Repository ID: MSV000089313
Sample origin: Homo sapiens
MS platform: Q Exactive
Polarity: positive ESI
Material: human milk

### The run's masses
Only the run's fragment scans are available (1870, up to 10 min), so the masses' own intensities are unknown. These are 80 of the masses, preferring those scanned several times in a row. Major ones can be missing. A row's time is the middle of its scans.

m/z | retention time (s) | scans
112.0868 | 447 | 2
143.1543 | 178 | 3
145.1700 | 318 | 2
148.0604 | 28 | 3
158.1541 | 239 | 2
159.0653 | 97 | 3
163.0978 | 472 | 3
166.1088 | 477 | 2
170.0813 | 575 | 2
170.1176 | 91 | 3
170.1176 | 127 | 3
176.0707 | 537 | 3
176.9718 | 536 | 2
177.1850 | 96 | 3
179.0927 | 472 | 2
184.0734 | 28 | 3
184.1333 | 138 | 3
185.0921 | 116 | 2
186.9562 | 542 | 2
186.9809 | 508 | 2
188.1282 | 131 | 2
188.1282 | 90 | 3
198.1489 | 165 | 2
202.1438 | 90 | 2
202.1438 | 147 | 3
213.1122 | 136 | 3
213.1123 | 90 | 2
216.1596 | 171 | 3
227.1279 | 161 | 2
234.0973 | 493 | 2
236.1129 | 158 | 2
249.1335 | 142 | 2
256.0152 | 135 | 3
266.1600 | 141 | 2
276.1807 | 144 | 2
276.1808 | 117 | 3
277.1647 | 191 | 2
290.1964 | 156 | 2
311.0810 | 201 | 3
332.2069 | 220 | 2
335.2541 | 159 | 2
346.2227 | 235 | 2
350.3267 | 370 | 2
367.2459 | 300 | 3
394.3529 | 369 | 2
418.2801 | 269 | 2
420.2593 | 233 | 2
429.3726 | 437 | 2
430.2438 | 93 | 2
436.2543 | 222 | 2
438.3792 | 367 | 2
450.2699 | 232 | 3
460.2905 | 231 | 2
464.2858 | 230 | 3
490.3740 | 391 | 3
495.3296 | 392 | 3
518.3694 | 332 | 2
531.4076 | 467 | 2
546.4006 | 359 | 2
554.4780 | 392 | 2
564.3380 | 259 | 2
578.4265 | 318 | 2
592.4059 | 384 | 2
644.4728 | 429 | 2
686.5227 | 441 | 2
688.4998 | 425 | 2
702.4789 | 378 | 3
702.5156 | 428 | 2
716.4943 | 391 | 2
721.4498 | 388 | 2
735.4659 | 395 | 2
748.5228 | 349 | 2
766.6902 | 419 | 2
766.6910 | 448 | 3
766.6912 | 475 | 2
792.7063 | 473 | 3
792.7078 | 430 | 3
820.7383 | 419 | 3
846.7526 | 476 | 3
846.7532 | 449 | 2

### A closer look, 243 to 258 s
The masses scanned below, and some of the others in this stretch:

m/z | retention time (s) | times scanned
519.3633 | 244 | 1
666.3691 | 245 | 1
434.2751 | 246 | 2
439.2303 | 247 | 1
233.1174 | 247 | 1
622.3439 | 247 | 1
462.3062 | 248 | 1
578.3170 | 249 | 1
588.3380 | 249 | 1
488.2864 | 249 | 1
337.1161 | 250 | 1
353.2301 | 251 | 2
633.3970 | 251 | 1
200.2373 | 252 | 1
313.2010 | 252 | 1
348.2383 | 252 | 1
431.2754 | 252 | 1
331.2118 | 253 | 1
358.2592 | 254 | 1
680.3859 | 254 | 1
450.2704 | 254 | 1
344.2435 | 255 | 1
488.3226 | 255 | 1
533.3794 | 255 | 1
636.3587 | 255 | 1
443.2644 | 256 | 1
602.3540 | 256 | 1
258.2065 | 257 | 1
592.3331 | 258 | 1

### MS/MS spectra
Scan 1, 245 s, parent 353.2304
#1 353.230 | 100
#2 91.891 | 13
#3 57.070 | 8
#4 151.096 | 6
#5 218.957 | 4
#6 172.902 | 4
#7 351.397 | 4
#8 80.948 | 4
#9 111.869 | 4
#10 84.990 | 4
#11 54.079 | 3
Ion formula probably C18H34NaO5+. Another ion of the same compound would help confirm this.

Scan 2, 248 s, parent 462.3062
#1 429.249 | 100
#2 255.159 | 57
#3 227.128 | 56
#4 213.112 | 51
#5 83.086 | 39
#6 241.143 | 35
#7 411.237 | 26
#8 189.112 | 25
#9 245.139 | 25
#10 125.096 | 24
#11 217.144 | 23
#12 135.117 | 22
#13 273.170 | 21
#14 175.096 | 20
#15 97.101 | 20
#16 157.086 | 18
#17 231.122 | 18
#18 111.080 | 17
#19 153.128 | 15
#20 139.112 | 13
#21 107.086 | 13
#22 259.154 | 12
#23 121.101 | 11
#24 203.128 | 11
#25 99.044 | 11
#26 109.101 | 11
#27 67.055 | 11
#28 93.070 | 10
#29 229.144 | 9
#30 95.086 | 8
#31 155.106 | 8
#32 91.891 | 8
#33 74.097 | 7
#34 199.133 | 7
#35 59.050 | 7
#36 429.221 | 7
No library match. Candidate ion formulas, none certain: C23H44NO8+ 0.54. If C23H44NO8+: assigned product ions: 273.170 C14H25O5+, 259.154 C13H23O5+, 255.159 C14H23O4+, 245.139 C12H21O5+, 241.143 C13H21O4+, 231.122 C11H19O5+, 229.144 C12H21O4+, 227.128 C12H19O4+, 217.144 C11H21O4+, 213.112 C11H17O4+, 203.128 C10H19O4+, 199.133 C11H19O3+, 189.112 C9H17O4+, 175.096 C8H15O4+, 157.086 C8H13O3+, 155.106 C9H15O2+, 153.128 C10H17O+, 139.112 C9H15O+, 135.117 C10H15+, 125.096 C8H13O+, 121.101 C9H13+, 111.080 C7H11O+, 109.101 C8H13+, 107.086 C8H11+, 99.044 C5H7O2+, 97.101 C7H13+, 95.086 C7H11+, 93.070 C7H9+, 83.086 C6H11+, 67.055 C5H7+, 59.050 C3H7O+.

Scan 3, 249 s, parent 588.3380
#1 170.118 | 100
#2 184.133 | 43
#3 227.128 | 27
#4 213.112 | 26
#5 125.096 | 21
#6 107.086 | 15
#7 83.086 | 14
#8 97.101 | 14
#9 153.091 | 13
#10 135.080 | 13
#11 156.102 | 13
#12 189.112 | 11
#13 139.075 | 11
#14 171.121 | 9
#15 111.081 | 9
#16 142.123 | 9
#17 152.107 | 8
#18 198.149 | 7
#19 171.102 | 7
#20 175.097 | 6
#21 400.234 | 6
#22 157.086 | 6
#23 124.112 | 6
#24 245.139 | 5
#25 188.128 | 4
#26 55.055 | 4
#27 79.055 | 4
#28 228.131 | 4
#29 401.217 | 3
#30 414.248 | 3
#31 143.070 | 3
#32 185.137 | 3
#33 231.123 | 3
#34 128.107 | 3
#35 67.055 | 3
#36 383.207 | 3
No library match. Candidate ion formulas, none certain: C29H50NO11+ 0.83. If C29H50NO11+: fragment formulas: 400.234 C20H34NO7+, 245.139 C12H21O5+, 227.128 C12H19O4+, 213.112 C11H17O4+, 198.149 C11H20NO2+, 189.112 C9H17O4+, 188.128 C9H18NO3+, 184.133 C10H18NO2+, 175.097 C8H15O4+, 171.102 C9H15O3+, 170.118 C9H16NO2+, 157.086 C8H13O3+, 156.102 C8H14NO2+, 153.091 C9H13O2+, 152.107 C9H14NO+, 139.075 C8H11O2+, 135.080 C9H11O+, 125.096 C8H13O+, 111.081 C7H11O+, 107.086 C8H11+, 97.101 C7H13+, 83.086 C6H11+, 79.055 C6H7+, 55.055 C4H7+.

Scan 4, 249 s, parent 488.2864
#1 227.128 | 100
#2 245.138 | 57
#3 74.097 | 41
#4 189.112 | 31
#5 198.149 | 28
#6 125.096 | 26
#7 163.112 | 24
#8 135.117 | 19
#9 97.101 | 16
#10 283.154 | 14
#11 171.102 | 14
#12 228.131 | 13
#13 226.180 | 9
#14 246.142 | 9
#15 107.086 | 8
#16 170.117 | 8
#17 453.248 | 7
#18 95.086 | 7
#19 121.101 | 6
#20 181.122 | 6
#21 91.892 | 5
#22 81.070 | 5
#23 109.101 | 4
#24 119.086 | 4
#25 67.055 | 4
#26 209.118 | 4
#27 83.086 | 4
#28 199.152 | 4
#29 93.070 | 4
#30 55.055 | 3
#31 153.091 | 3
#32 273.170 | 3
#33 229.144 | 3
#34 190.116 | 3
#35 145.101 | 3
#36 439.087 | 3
Ion formula probably C24H42NO9+. Confidence 0.63.
Fragment ions:
  453.248 = C24H37O8+
  283.154 = C15H23O5+
  245.138 = C12H21O5+
  227.128 = C12H19O4+
  226.180 = C13H24NO2+
  209.118 = C12H17O3+
  198.149 = C11H20NO2+
  189.112 = C9H17O4+
  181.122 = C11H17O2+
  171.102 = C9H15O3+
  170.117 = C9H16NO2+
  163.112 = C11H15O+
  135.117 = C10H15+
  125.096 = C8H13O+
  121.101 = C9H13+
  119.086 = C9H11+
  109.101 = C8H13+
  107.086 = C8H11+
  97.101 = C7H13+
  95.086 = C7H11+
  81.070 = C6H9+
  67.055 = C5H7+

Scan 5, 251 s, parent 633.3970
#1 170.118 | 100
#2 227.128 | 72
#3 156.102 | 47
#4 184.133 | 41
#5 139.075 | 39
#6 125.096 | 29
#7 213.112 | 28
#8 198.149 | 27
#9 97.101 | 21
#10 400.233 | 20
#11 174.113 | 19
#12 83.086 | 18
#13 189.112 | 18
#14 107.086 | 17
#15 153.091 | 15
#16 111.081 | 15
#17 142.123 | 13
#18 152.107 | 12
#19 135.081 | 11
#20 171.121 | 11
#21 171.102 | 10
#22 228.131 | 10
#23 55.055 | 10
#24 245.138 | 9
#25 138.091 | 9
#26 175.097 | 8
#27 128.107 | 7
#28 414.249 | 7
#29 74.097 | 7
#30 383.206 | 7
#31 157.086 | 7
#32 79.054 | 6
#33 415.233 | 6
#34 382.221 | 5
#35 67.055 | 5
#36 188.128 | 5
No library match. No confident formula. By mass alone: 174.113 C8H16NO3+, 171.102 C9H15O3+, 170.118 C9H16NO2+, 157.086 C8H13O3+, 156.102 C8H14NO2+, 152.107 C9H14NO+, 142.123 C8H16NO+, 138.091 C8H12NO+, 135.081 C9H11O+, 128.107 C7H14NO+, 125.096 C8H13O+, 111.081 C7H11O+, 107.086 C8H11+, 97.101 C7H13+, 83.086 C6H11+, 79.054 C6H7+, 74.097 C4H12N+, 55.055 C4H7+.

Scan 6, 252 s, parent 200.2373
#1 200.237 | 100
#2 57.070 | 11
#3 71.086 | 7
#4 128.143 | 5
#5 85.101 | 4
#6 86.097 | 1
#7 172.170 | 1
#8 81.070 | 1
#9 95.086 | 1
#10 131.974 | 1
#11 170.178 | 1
Ion formula C13H30N+; adduct and structure open. Confidence 1.00.
Fragment ions:
  200.237 = C13H30N+ (precursor)
  128.143 = C8H18N+
  86.097 = C5H12N+
  85.101 = C6H13+
  71.086 = C5H11+
  57.070 = C4H9+

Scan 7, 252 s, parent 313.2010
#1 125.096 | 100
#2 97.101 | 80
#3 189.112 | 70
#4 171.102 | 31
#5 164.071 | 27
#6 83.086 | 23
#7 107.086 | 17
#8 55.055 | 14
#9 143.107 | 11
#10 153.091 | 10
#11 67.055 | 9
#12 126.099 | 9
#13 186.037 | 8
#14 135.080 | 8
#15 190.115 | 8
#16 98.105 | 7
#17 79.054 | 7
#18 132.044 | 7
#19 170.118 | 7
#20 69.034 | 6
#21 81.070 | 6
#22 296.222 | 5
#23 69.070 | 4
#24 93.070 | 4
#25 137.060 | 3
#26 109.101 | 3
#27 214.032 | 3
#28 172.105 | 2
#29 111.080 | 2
Ion formula probably C17H29O5+. Confidence 0.88.
Fragment ions:
  189.112 = C9H17O4+
  171.102 = C9H15O3+
  153.091 = C9H13O2+
  143.107 = C8H15O2+
  135.080 = C9H11O+
  125.096 = C8H13O+
  107.086 = C8H11+
  97.101 = C7H13+
  83.086 = C6H11+
  81.070 = C6H9+
  79.054 = C6H7+
  69.034 = C4H5O+
  67.055 = C5H7+
  55.055 = C4H7+

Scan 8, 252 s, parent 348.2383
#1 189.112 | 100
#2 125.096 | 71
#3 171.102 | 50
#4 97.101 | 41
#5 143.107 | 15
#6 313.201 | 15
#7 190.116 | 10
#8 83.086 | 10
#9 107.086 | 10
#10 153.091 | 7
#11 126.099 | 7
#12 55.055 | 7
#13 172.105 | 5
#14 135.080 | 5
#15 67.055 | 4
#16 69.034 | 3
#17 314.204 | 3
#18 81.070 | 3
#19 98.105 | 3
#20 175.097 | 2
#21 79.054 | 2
C17H34NO6+; most likely C17H30O6 as [M+NH4]+. No structure assigned. Confidence 0.98.
Fragment ions:
  313.201 = C17H29O5+
  189.112 = C9H17O4+
  171.102 = C9H15O3+
  153.091 = C9H13O2+
  143.107 = C8H15O2+
  135.080 = C9H11O+
  125.096 = C8H13O+
  107.086 = C8H11+
  97.101 = C7H13+
  83.086 = C6H11+
  55.055 = C4H7+

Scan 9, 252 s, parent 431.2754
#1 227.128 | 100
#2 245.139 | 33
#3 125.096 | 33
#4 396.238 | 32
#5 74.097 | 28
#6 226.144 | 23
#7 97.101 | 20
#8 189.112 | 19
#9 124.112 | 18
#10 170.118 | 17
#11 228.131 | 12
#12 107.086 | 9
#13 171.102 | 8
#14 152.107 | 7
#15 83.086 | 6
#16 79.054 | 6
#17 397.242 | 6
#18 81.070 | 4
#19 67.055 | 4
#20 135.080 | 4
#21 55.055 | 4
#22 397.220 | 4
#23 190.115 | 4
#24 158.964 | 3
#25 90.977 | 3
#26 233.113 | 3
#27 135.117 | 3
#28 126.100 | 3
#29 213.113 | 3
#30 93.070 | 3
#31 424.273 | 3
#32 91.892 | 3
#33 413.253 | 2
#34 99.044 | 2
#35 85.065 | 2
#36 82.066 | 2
C21H39N2O7+; most likely C21H35NO7 as [M+NH4]+. No structure assigned. Confidence 0.75.
Fragment ions:
  396.238 = C21H34NO6+
  245.139 = C12H21O5+
  227.128 = C12H19O4+
  226.144 = C12H20NO3+
  189.112 = C9H17O4+
  171.102 = C9H15O3+
  170.118 = C9H16NO2+
  152.107 = C9H14NO+
  125.096 = C8H13O+
  124.112 = C8H14N+
  107.086 = C8H11+
  97.101 = C7H13+
  83.086 = C6H11+
  81.070 = C6H9+
  79.054 = C6H7+
  74.097 = C4H12N+
  67.055 = C5H7+

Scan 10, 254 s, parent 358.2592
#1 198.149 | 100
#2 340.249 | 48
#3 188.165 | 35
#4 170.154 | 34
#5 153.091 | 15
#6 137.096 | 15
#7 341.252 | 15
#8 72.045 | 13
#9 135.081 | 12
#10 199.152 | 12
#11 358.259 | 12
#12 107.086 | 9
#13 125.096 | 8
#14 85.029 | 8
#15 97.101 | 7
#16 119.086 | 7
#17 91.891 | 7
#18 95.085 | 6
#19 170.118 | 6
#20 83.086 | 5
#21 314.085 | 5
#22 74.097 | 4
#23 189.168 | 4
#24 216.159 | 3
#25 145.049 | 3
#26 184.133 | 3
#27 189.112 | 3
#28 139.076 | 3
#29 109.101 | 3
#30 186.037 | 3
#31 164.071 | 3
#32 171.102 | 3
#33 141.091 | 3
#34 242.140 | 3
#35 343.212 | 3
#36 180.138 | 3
Formula C19H35NO5 ([M+H]+), rings plus double bonds: 3. No structure assigned.
Fragment ions:
  358.259 = C19H36NO5+ (precursor)
  340.249 = C19H34NO4+
  198.149 = C11H20NO2+
  188.165 = C10H22NO2+
  170.154 = C10H20NO+
  170.118 = C9H16NO2+
  153.091 = C9H13O2+
  137.096 = C9H13O+
  135.081 = C9H11O+
  125.096 = C8H13O+
  119.086 = C9H11+
  107.086 = C8H11+
  97.101 = C7H13+
  95.085 = C7H11+
  85.029 = C4H5O2+
  83.086 = C6H11+
  74.097 = C4H12N+
  72.045 = C3H6NO+

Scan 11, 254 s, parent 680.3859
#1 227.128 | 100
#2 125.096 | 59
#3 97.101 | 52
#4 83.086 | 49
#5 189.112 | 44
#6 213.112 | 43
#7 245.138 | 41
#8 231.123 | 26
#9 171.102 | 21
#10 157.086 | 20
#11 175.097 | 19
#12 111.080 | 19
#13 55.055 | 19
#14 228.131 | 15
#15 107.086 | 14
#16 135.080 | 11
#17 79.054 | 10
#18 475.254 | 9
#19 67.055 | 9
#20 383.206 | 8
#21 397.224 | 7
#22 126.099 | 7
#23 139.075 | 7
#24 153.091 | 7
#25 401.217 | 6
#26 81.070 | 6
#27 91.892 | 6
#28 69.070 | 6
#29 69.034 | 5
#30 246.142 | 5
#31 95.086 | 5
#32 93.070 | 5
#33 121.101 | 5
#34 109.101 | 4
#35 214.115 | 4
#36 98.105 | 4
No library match. Candidate ion formulas, none certain: C32H58NO14+ 0.80. The first would be C32H54O14 as [M+NH4]+. If C32H58NO14+: assigned ions: 475.254 C23H39O10+, 401.217 C20H33O8+, 397.224 C21H33O7+, 383.206 C20H31O7+, 245.138 C12H21O5+, 231.123 C11H19O5+, 227.128 C12H19O4+, 213.112 C11H17O4+, 189.112 C9H17O4+, 175.097 C8H15O4+, 171.102 C9H15O3+, 157.086 C8H13O3+, 153.091 C9H13O2+, 139.075 C8H11O2+, 135.080 C9H11O+, 125.096 C8H13O+, 121.101 C9H13+, 111.080 C7H11O+, 109.101 C8H13+, 107.086 C8H11+, 97.101 C7H13+, 95.086 C7H11+, 93.070 C7H9+, 83.086 C6H11+, 81.070 C6H9+, 79.054 C6H7+, 69.070 C5H9+, 69.034 C4H5O+, 67.055 C5H7+, 55.055 C4H7+.

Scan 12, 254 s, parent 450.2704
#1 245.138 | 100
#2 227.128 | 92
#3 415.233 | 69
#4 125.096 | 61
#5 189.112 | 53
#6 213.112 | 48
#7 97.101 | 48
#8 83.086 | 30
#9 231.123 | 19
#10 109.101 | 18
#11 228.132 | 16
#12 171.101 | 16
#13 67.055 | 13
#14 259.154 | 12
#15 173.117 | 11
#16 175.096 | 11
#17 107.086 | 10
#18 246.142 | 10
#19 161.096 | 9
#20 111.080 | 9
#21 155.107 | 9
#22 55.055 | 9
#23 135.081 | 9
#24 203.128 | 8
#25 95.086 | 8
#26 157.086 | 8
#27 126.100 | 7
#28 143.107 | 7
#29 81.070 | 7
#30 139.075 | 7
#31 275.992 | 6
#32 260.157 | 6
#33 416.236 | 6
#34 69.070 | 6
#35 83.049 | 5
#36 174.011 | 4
Ion formula probably C21H40NO9+.
Fragment ions:
  415.233 = C21H35O8+
  259.154 = C13H23O5+
  245.138 = C12H21O5+
  231.123 = C11H19O5+
  227.128 = C12H19O4+
  213.112 = C11H17O4+
  203.128 = C10H19O4+
  189.112 = C9H17O4+
  175.096 = C8H15O4+
  173.117 = C9H17O3+
  171.101 = C9H15O3+
  161.096 = C11H13O+
  157.086 = C8H13O3+
  155.107 = C9H15O2+
  143.107 = C8H15O2+
  139.075 = C8H11O2+
  135.081 = C9H11O+
  125.096 = C8H13O+
  111.080 = C7H11O+
  109.101 = C8H13+
  107.086 = C8H11+
  97.101 = C7H13+
  95.086 = C7H11+
  83.086 = C6H11+
  83.049 = C5H7O+
  81.070 = C6H9+
  69.070 = C5H9+
  67.055 = C5H7+
  55.055 = C4H7+

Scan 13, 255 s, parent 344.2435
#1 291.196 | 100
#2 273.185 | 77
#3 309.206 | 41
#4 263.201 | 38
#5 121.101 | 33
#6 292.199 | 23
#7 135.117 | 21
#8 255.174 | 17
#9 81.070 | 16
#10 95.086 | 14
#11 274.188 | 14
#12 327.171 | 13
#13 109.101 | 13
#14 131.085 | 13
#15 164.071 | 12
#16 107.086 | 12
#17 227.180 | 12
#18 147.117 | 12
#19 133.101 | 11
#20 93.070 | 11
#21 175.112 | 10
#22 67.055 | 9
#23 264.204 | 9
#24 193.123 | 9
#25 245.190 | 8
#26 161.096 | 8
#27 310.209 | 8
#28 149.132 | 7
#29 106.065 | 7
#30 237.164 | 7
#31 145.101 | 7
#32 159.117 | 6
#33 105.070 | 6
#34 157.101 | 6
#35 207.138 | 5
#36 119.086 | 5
C18H34NO5+; most likely C18H30O5 as [M+NH4]+. No structure assigned. Confidence 0.99.
Fragment ions:
  309.206 = C18H29O4+
  291.196 = C18H27O3+
  273.185 = C18H25O2+
  263.201 = C17H27O2+
  255.174 = C18H23O+
  245.190 = C17H25O+
  227.180 = C17H23+
  175.112 = C12H15O+
  164.071 = C9H10NO2+
  161.096 = C11H13O+
  159.117 = C12H15+
  157.101 = C12H13+
  149.132 = C11H17+
  147.117 = C11H15+
  145.101 = C11H13+
  135.117 = C10H15+
  133.101 = C10H13+
  131.085 = C10H11+
  121.101 = C9H13+
  119.086 = C9H11+
  109.101 = C8H13+
  107.086 = C8H11+
  105.070 = C8H9+
  95.086 = C7H11+
  93.070 = C7H9+
  81.070 = C6H9+
  67.055 = C5H7+

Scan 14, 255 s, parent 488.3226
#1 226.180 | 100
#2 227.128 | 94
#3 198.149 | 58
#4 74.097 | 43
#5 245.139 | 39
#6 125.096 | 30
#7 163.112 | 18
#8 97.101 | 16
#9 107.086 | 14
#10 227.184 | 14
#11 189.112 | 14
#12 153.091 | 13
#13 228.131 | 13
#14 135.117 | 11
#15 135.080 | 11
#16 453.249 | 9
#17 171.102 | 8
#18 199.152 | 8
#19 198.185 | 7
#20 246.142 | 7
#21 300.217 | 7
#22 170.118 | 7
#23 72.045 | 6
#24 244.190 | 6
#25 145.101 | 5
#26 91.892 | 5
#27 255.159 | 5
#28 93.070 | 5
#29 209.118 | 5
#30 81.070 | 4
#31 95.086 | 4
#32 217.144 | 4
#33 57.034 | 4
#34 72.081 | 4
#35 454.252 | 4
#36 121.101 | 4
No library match. Candidate ion formulas, none certain: C25H46NO8+ 0.64. If C25H46NO8+: fragment formulas: 300.217 C16H30NO4+, 255.159 C14H23O4+, 245.139 C12H21O5+, 244.190 C13H26NO3+, 227.128 C12H19O4+, 226.180 C13H24NO2+, 217.144 C11H21O4+, 209.118 C12H17O3+, 198.185 C12H24NO+, 198.149 C11H20NO2+, 189.112 C9H17O4+, 171.102 C9H15O3+, 170.118 C9H16NO2+, 163.112 C11H15O+, 153.091 C9H13O2+, 145.101 C11H13+, 135.117 C10H15+, 135.080 C9H11O+, 125.096 C8H13O+, 107.086 C8H11+, 97.101 C7H13+, 95.086 C7H11+, 93.070 C7H9+, 81.070 C6H9+, 57.034 C3H5O+.

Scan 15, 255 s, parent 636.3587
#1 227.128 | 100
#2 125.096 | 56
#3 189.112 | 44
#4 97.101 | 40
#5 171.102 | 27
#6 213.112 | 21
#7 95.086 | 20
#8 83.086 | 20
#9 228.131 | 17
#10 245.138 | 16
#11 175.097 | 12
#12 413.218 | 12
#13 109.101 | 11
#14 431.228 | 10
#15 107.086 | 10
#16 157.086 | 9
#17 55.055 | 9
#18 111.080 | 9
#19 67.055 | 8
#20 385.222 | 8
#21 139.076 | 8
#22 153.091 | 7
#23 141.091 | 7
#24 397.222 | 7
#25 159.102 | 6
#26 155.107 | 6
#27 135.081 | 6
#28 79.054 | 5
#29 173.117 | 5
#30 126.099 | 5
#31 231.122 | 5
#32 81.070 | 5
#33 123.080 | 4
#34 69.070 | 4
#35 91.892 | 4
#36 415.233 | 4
C30H54NO13+; most likely C30H50O13 as [M+NH4]+. No structure assigned. Confidence 0.96.
Fragment ions:
  431.228 = C21H35O9+
  413.218 = C21H33O8+
  397.222 = C21H33O7+
  385.222 = C20H33O7+
  245.138 = C12H21O5+
  231.122 = C11H19O5+
  227.128 = C12H19O4+
  213.112 = C11H17O4+
  189.112 = C9H17O4+
  175.097 = C8H15O4+
  173.117 = C9H17O3+
  171.102 = C9H15O3+
  159.102 = C8H15O3+
  157.086 = C8H13O3+
  155.107 = C9H15O2+
  153.091 = C9H13O2+
  141.091 = C8H13O2+
  139.076 = C8H11O2+
  135.081 = C9H11O+
  125.096 = C8H13O+
  123.080 = C8H11O+
  111.080 = C7H11O+
  109.101 = C8H13+
  107.086 = C8H11+
  97.101 = C7H13+
  95.086 = C7H11+
  83.086 = C6H11+
  81.070 = C6H9+
  79.054 = C6H7+
  67.055 = C5H7+
  55.055 = C4H7+

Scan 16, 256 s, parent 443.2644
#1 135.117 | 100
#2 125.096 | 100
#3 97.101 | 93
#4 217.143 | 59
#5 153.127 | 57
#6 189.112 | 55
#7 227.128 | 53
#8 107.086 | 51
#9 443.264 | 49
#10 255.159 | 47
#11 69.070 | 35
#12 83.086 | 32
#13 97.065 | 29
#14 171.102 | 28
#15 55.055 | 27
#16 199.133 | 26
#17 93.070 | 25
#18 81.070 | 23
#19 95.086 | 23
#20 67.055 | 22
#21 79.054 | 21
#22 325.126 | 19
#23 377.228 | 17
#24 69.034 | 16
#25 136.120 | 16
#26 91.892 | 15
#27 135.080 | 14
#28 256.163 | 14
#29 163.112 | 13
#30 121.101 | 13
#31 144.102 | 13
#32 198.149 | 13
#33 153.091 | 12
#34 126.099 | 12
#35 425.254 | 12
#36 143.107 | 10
Ion formula C23H39O8+; adduct and structure open. May be an in-source fragment. Confidence 0.93.
Fragment ions:
  443.264 = C23H39O8+ (precursor)
  425.254 = C23H37O7+
  255.159 = C14H23O4+
  227.128 = C12H19O4+
  217.143 = C11H21O4+
  199.133 = C11H19O3+
  189.112 = C9H17O4+
  171.102 = C9H15O3+
  163.112 = C11H15O+
  153.127 = C10H17O+
  153.091 = C9H13O2+
  143.107 = C8H15O2+
  135.117 = C10H15+
  135.080 = C9H11O+
  125.096 = C8H13O+
  121.101 = C9H13+
  107.086 = C8H11+
  97.101 = C7H13+
  97.065 = C6H9O+
  95.086 = C7H11+
  93.070 = C7H9+
  83.086 = C6H11+
  81.070 = C6H9+
  79.054 = C6H7+
  69.070 = C5H9+
  69.034 = C4H5O+
  67.055 = C5H7+
  55.055 = C4H7+

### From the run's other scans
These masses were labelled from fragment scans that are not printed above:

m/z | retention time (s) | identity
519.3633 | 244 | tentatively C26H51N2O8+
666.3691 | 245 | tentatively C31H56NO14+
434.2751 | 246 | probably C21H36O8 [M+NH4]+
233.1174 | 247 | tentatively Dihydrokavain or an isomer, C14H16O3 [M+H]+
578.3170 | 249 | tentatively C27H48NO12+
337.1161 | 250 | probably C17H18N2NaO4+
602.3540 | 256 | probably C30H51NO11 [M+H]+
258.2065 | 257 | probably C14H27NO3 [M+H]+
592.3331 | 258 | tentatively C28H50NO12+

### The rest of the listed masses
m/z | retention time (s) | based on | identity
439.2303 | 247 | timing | probably [M+Na]+ of the molecule that gives 434.2751 (C21H36O8)
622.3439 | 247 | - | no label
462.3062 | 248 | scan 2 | no label
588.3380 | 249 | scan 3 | no label
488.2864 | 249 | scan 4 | tentatively C24H42NO9+
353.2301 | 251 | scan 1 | tentatively C18H34NaO5+
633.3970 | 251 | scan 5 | no label
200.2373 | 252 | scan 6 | C13H30N+
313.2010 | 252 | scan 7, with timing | probably [M+H-H2O]+ of the molecule that gives 348.2383 (C17H30O6)
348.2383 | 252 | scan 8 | probably C17H30O6 [M+NH4]+
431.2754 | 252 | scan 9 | probably C21H35NO7 [M+NH4]+
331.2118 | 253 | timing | probably [M+H]+ of the molecule that gives 348.2383 (C17H30O6)
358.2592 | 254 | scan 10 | probably C19H35NO5 [M+H]+
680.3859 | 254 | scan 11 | no label
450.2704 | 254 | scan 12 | tentatively C21H40NO9+
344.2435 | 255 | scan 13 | probably C18H30O5 [M+NH4]+
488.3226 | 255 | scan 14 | no label
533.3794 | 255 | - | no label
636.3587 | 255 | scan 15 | probably C30H50O13 [M+NH4]+
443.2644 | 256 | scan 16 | C23H39O8+

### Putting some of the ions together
- At 246 s, 2 masses probably come from one molecule, C21H36O8: 434.2751 [M+NH4]+ and 439.2303 [M+Na]+.
- At 252 s, 3 masses probably come from one molecule, C17H30O6: 348.2383 [M+NH4]+, 331.2118 [M+H]+ and 313.2010 [M+H-H2O]+.